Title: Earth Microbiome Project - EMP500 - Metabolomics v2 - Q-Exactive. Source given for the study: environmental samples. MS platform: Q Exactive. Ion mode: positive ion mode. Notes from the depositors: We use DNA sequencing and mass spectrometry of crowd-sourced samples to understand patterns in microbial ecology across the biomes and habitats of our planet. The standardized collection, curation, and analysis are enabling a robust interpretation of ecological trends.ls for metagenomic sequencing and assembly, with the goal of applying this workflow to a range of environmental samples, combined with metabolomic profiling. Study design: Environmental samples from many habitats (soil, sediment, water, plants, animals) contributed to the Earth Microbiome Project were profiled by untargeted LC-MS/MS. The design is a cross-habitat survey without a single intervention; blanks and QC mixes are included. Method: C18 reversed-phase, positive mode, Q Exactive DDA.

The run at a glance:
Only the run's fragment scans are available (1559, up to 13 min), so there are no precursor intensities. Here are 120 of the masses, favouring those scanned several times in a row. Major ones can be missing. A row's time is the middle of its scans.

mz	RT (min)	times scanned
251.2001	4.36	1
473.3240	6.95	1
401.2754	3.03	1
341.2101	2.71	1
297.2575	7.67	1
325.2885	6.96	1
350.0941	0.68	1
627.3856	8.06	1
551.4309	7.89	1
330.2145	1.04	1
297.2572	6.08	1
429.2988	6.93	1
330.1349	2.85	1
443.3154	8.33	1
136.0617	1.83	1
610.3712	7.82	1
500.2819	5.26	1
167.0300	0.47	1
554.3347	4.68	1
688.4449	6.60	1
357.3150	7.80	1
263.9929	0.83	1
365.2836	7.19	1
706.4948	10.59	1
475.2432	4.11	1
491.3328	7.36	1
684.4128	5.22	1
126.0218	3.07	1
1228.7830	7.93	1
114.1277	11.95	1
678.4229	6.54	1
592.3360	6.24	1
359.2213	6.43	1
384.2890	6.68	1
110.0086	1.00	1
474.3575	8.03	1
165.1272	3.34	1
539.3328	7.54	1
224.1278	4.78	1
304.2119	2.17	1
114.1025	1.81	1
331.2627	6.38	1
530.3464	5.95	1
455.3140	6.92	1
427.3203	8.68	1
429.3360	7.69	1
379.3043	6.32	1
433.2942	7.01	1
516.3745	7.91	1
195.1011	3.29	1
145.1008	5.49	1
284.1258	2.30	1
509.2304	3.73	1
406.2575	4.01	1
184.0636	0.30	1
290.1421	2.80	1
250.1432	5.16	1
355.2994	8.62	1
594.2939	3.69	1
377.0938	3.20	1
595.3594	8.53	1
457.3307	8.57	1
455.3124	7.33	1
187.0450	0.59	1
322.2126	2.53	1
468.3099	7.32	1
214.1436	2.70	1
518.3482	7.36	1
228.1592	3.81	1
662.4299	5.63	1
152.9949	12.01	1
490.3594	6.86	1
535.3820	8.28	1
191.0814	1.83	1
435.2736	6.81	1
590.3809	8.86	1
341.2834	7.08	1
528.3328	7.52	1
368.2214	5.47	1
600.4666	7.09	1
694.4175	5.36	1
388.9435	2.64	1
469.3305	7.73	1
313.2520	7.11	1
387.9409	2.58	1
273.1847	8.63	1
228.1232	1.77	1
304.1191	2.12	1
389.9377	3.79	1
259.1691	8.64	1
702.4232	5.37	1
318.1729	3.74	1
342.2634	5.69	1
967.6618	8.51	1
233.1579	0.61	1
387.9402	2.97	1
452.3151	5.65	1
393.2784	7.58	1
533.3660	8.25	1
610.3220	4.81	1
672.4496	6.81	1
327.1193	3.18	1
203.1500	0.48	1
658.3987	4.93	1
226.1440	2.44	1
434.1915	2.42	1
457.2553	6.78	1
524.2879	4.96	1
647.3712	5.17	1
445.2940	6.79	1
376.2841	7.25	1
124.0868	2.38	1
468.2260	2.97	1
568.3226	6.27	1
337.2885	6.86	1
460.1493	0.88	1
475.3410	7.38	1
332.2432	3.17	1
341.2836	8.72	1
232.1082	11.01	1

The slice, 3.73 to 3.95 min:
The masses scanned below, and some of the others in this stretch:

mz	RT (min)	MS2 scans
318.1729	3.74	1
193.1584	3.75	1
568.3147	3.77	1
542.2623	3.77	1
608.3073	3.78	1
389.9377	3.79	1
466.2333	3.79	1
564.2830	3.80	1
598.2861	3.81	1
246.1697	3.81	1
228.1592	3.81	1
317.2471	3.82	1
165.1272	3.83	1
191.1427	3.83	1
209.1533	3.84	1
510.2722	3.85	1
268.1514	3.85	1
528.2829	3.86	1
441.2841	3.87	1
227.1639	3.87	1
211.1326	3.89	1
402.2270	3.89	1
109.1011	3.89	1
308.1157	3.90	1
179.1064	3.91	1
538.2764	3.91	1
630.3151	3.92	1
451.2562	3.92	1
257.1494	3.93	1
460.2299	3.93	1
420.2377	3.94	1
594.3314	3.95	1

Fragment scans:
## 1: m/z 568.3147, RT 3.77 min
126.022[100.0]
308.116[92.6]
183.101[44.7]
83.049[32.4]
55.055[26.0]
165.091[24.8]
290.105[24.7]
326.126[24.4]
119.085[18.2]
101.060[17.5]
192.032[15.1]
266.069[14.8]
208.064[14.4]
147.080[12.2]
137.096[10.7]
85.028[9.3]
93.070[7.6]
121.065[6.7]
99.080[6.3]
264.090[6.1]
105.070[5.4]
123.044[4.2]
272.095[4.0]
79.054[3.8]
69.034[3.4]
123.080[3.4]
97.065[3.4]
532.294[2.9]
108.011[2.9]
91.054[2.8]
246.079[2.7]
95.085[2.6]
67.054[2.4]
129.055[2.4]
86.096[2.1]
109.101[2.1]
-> Candidate ion formulas, none certain: C26H50NO10S+, score 0.80. Assuming C26H50NO10S+: fragments: 326.126 C12H24NO7S+, 308.116 C12H22NO6S+, 290.105 C12H20NO5S+, 266.069 C9H16NO6S+, 264.090 C10H18NO5S+, 208.064 C7H14NO4S+, 192.032 C6H10NO4S+, 183.101 C10H15O3+, 165.091 C10H13O2+, 147.080 C10H11O+, 137.096 C9H13O+, 123.044 C7H7O2+, 121.065 C8H9O+, 119.085 C9H11+, 105.070 C8H9+, 101.060 C5H9O2+, 99.080 C6H11O+, 93.070 C7H9+, 85.028 C4H5O2+, 83.049 C5H7O+, 55.055 C4H7+. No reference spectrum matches.

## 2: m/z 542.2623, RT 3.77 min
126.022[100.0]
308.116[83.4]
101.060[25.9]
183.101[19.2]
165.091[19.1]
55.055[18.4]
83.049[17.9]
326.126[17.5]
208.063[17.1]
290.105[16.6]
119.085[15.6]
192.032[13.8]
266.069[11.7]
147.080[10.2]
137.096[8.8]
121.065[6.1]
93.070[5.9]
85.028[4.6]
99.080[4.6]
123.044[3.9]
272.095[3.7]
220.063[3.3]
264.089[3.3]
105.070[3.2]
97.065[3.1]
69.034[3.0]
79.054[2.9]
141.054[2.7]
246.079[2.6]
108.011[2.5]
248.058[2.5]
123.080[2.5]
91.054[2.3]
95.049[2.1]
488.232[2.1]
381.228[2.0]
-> Low-mass fragments fit 137.096 C9H13O+, 121.065 C8H9O+, 119.085 C9H11+, 101.060 C5H9O2+, 93.070 C7H9+, 83.049 C5H7O+, 55.055 C4H7+. Candidate ion formulas, none certain: C23H44NO11S+, score 0.30. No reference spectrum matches.

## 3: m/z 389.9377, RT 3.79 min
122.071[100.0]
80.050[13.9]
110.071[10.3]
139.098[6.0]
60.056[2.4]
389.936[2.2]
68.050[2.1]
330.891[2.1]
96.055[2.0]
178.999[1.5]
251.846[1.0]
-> Low-mass fragments fit 139.098 C6H11N4+, 122.071 C6H8N3+, 110.071 C5H8N3+, 80.050 C5H6N+. No confident formula. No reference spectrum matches.

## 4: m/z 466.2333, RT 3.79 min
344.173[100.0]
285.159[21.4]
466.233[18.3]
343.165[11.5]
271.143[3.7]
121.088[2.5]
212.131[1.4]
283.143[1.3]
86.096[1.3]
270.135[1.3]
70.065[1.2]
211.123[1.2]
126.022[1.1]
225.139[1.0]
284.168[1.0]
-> Candidate ion formulas, none certain: C26H32N3O5+, score 0.86. Top candidate: [M+H]+ of C26H31N3O5. Assuming C26H32N3O5+: peaks explained: 343.165 C19H23N2O4+, 285.159 C17H21N2O2+. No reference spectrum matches.

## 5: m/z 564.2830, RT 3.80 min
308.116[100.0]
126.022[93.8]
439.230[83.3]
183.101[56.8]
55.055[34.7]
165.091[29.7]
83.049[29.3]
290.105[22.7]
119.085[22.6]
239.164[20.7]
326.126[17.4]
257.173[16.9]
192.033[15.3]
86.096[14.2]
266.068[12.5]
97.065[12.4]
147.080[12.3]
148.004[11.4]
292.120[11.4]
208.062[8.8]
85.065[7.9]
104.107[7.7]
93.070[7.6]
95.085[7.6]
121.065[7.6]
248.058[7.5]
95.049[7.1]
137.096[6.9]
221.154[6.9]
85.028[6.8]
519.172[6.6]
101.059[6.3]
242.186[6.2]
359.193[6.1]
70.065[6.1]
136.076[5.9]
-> Ion formula probably C26H46NO10S+.
Fragment ions: 55.055 C4H7+; 70.065 C4H8N+; 83.049 C5H7O+; 85.028 C4H5O2+; 85.065 C5H9O+; 86.096 C5H12N+; 93.070 C7H9+; 95.049 C6H7O+; 95.085 C7H11+; 97.065 C6H9O+; 101.059 C5H9O2+; 104.107 C5H14NO+; 119.085 C9H11+; 121.065 C8H9O+; 126.022 C2H8NO3S+; 136.076 C8H10NO+; 137.096 C9H13O+; 147.080 C10H11O+; 165.091 C10H13O2+; 183.101 C10H15O3+; 192.033 C6H10NO4S+; 221.154 C14H21O2+; 239.164 C14H23O3+; 248.058 C9H14NO5S+; 257.173 C14H25O4+; 266.068 C9H16NO6S+; 290.105 C12H20NO5S+; 292.120 C12H22NO5S+; 308.116 C12H22NO6S+; 326.126 C12H24NO7S+; 439.230 C23H35O8+

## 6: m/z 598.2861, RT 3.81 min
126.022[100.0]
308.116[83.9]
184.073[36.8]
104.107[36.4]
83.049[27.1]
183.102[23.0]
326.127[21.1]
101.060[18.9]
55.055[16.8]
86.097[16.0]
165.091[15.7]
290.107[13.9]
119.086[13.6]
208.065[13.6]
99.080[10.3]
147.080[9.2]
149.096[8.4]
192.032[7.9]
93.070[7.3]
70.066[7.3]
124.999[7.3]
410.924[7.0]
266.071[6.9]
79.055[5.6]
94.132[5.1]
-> Low-mass fragments fit 165.091 C10H13O2+, 149.096 C10H13O+, 119.086 C9H11+, 104.107 C5H14NO+, 101.060 C5H9O2+, 99.080 C6H11O+, 93.070 C7H9+, 86.097 C5H12N+, 83.049 C5H7O+, 79.055 C6H7+, 70.066 C4H8N+. Commonly read as 104.107 (choline), though other structures fit. Candidate ion formulas, none certain: C26H48NO12S+, score 0.29. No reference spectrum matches.

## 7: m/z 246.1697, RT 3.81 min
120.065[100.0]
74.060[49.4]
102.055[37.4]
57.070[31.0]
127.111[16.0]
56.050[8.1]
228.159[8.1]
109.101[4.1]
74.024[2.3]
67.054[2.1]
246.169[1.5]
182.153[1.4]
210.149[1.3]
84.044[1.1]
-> Composition C12H24NO4+; not identified further.
Fragment ions: 56.050 C3H6N+; 57.070 C4H9+; 74.060 C3H8NO+; 102.055 C4H8NO2+; 109.101 C8H13+; 120.065 C4H10NO3+; 127.111 C8H15O+; 228.159 C12H22NO3+ loss of H2O; 246.169 precursor

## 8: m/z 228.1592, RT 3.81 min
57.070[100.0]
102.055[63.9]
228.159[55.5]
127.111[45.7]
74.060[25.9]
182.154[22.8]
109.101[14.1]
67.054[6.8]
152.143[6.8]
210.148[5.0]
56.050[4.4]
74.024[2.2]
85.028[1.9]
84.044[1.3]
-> Likely formula C12H21NO3 ([M+H]+, ion C12H22NO3+).
Fragment ions: 56.050 C3H6N+; 57.070 C4H9+; 67.054 C5H7+; 74.060 C3H8NO+; 102.055 C4H8NO2+; 109.101 C8H13+; 127.111 C8H15O+; 152.143 C10H18N+ loss of C2H4O3; 182.154 C11H20NO+ loss of CH2O2; 210.148 C12H20NO2+ loss of H2O; 228.159 precursor

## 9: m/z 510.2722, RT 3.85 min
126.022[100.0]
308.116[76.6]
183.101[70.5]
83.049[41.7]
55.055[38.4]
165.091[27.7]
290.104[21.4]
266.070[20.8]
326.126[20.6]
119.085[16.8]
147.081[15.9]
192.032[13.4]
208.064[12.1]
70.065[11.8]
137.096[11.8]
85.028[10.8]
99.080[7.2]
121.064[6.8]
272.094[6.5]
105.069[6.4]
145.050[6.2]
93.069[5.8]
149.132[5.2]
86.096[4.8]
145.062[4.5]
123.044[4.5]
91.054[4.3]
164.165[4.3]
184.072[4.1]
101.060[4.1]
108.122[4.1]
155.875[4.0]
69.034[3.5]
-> Low-mass fragments fit 149.132 C11H17+, 145.050 C6H9O4+, 137.096 C9H13O+, 119.085 C9H11+, 105.069 C8H9+, 99.080 C6H11O+, 93.069 C7H9+, 85.028 C4H5O2+, 83.049 C5H7O+, 70.065 C4H8N+, 55.055 C4H7+. Candidate ion formulas, none certain: C23H44NO9S+, score 0.27. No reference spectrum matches.

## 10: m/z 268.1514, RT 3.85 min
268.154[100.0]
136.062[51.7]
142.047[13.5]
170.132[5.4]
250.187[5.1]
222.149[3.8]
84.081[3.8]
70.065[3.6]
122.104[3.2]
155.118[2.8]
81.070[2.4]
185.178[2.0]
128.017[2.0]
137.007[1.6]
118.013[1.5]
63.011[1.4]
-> Low-mass fragments fit 136.062 C5H6N5+, 84.081 C5H10N+, 70.065 C4H8N+. Commonly read as 136.062 (protonated adenine), though other structures fit. No confident formula. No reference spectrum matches.

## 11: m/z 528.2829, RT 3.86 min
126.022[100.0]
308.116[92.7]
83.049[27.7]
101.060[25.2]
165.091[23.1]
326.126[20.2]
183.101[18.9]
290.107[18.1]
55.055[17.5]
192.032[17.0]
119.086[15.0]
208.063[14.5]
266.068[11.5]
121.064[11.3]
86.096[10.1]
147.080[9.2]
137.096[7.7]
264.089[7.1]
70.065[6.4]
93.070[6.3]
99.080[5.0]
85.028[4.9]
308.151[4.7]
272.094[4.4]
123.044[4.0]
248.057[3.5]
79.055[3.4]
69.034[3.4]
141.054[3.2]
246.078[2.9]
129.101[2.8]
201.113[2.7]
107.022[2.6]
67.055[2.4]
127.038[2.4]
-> Low-mass fragments fit 137.096 C9H13O+, 121.064 C8H9O+, 119.086 C9H11+, 101.060 C5H9O2+, 99.080 C6H11O+, 93.070 C7H9+, 86.096 C5H12N+, 83.049 C5H7O+, 70.065 C4H8N+, 55.055 C4H7+. Candidate ion formulas, none certain: C23H46NO10S+, score 0.22. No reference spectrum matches.

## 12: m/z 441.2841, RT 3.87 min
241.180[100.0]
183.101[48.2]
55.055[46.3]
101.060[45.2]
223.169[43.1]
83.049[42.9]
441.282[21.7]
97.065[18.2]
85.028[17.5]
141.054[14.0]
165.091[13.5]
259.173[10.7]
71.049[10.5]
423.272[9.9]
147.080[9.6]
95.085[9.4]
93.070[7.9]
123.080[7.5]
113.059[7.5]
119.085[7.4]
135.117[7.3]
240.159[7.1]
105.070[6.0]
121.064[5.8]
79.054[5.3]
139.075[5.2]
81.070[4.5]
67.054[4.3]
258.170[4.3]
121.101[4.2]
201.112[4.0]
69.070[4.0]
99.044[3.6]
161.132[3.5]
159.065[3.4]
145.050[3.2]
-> Composition C24H41O7+; not identified further.
Fragment ions: 55.055 C4H7+; 67.054 C5H7+; 69.070 C5H9+; 71.049 C4H7O+; 79.054 C6H7+; 81.070 C6H9+; 83.049 C5H7O+; 85.028 C4H5O2+; 93.070 C7H9+; 95.085 C7H11+; 97.065 C6H9O+; 101.060 C5H9O2+; 105.070 C8H9+; 113.059 C6H9O2+; 119.085 C9H11+; 121.064 C8H9O+; 123.080 C8H11O+; 139.075 C8H11O2+; 141.054 C7H9O3+; 147.080 C10H11O+; 165.091 C10H13O2+; 183.101 C10H15O3+; 201.112 C10H17O4+; 223.169 C14H23O2+; 241.180 C14H25O3+; 423.272 C24H39O6+ loss of H2O; 441.282 precursor

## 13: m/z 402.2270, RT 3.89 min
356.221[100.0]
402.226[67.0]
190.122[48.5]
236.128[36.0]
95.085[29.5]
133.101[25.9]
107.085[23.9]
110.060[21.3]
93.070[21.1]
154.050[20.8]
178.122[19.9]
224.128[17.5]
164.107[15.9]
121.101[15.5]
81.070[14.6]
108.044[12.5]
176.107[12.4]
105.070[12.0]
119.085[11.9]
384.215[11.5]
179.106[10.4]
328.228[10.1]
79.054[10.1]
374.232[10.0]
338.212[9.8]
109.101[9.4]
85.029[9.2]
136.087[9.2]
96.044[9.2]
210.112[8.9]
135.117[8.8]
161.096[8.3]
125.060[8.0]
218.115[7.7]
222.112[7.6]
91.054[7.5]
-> Composition C23H32NO5+; not identified further.
Fragment ions: 79.054 C6H7+; 81.070 C6H9+; 85.029 C4H5O2+; 91.054 C7H7+; 93.070 C7H9+; 95.085 C7H11+; 96.044 C5H6NO+; 105.070 C8H9+; 107.085 C8H11+; 108.044 C6H6NO+; 109.101 C8H13+; 110.060 C6H8NO+; 119.085 C9H11+; 125.060 C7H9O2+; 154.050 C7H8NO3+; 161.096 C11H13O+; 164.107 C10H14NO+; 176.107 C11H14NO+; 178.122 C11H16NO+; 179.106 C11H15O2+; 190.122 C12H16NO+; 210.112 C11H16NO3+; 222.112 C12H16NO3+; 224.128 C12H18NO3+; 236.128 C13H18NO3+; 328.228 C21H30NO2+ loss of C2H2O3; 338.212 C22H28NO2+ loss of CH2O2 + H2O; 356.221 C22H30NO3+ loss of CH2O2; 374.232 C22H32NO4+ loss of CO; 384.215 C23H30NO4+ loss of H2O; 402.226 precursor

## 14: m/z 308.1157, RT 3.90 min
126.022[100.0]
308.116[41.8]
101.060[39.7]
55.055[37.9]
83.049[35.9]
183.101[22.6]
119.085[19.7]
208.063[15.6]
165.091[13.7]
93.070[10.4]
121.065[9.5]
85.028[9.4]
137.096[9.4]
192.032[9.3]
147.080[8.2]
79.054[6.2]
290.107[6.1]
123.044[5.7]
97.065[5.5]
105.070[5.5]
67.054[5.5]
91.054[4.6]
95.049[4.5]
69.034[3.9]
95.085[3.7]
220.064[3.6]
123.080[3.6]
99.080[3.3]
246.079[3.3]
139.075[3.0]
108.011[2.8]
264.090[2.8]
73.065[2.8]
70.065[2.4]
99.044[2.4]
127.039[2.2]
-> Ion formula probably C12H22NO6S+.
Fragment ions: 55.055 C4H7+; 67.054 C5H7+; 79.054 C6H7+; 83.049 C5H7O+; 85.028 C4H5O2+; 91.054 C7H7+; 93.070 C7H9+; 95.049 C6H7O+; 97.065 C6H9O+; 101.060 C5H9O2+; 105.070 C8H9+; 119.085 C9H11+; 121.065 C8H9O+; 123.044 C7H7O2+; 126.022 C2H8NO3S+; 137.096 C9H13O+; 147.080 C10H11O+; 165.091 C10H13O2+; 183.101 C10H15O3+; 192.032 C6H10NO4S+; 208.063 C7H14NO4S+; 308.116 precursor

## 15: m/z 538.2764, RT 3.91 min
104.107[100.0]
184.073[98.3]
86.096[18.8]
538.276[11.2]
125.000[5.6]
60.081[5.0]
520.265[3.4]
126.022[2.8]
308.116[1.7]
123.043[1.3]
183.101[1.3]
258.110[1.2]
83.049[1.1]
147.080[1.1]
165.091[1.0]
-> Candidate ion formulas, none certain: C29H41NNaO7+, score 0.72. Top candidate: [M+Na]+ of C29H41NO7. Assuming C29H41NNaO7+: assigned ions: 104.107 C5H14NO+, 86.096 C5H12N+, 60.081 C3H10N+. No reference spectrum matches.

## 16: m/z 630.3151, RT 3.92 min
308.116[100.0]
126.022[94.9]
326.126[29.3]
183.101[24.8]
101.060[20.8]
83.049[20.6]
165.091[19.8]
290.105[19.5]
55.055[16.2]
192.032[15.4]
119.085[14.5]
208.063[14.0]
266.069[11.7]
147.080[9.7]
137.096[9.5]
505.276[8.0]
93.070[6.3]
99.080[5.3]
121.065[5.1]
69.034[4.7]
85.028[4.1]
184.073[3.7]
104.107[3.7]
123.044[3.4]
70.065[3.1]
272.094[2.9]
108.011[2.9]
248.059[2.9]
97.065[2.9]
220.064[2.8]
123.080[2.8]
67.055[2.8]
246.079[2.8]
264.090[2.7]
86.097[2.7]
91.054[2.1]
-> Ion formula probably C34H45N3NaO7+. This ion alone may not settle the call.
Fragment ions: 55.055 C4H7+; 69.034 C4H5O+; 83.049 C5H7O+; 85.028 C4H5O2+; 93.070 C7H9+; 99.080 C6H11O+; 101.060 C5H9O2+; 119.085 C9H11+; 121.065 C8H9O+; 137.096 C9H13O+; 147.080 C10H11O+; 165.091 C10H13O2+; 183.101 C10H15O3+; 208.063 C13H8N2O+•; 266.069 C16H9N3Na+; 308.116 C19H15N3Na+; 326.126 C19H17N3NaO+

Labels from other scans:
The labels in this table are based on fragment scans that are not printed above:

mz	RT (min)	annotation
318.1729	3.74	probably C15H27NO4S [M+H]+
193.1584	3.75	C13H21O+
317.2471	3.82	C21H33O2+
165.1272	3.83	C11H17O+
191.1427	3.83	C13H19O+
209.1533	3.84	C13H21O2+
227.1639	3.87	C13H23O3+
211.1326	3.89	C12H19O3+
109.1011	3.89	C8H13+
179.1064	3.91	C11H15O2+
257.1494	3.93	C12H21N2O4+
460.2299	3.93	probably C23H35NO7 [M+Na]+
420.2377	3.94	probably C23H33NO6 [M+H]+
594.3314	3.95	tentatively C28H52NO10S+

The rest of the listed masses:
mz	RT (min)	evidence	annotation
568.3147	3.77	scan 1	unknown
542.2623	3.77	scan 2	unknown
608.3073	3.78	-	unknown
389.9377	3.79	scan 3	unknown
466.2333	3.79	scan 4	unknown
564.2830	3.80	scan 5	tentatively C26H46NO10S+
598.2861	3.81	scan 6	unknown
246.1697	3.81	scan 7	C12H24NO4+
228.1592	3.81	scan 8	probably C12H21NO3 [M+H]+
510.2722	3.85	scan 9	unknown
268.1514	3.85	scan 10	unknown
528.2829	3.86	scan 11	unknown
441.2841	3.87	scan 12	C24H41O7+
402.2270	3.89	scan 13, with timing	probably [M+H-H2O]+ of the molecule that gives 420.2377 (C23H33NO6)
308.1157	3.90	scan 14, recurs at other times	tentatively C12H22NO6S+ (perhaps background, or a peak's tail)
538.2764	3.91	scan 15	unknown
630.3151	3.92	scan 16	tentatively C34H45N3NaO7+
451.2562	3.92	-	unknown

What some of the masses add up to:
- At 3.94 min, 2 masses probably come from one molecule, C23H33NO6: 420.2377 [M+H]+ and 402.2270 [M+H-H2O]+.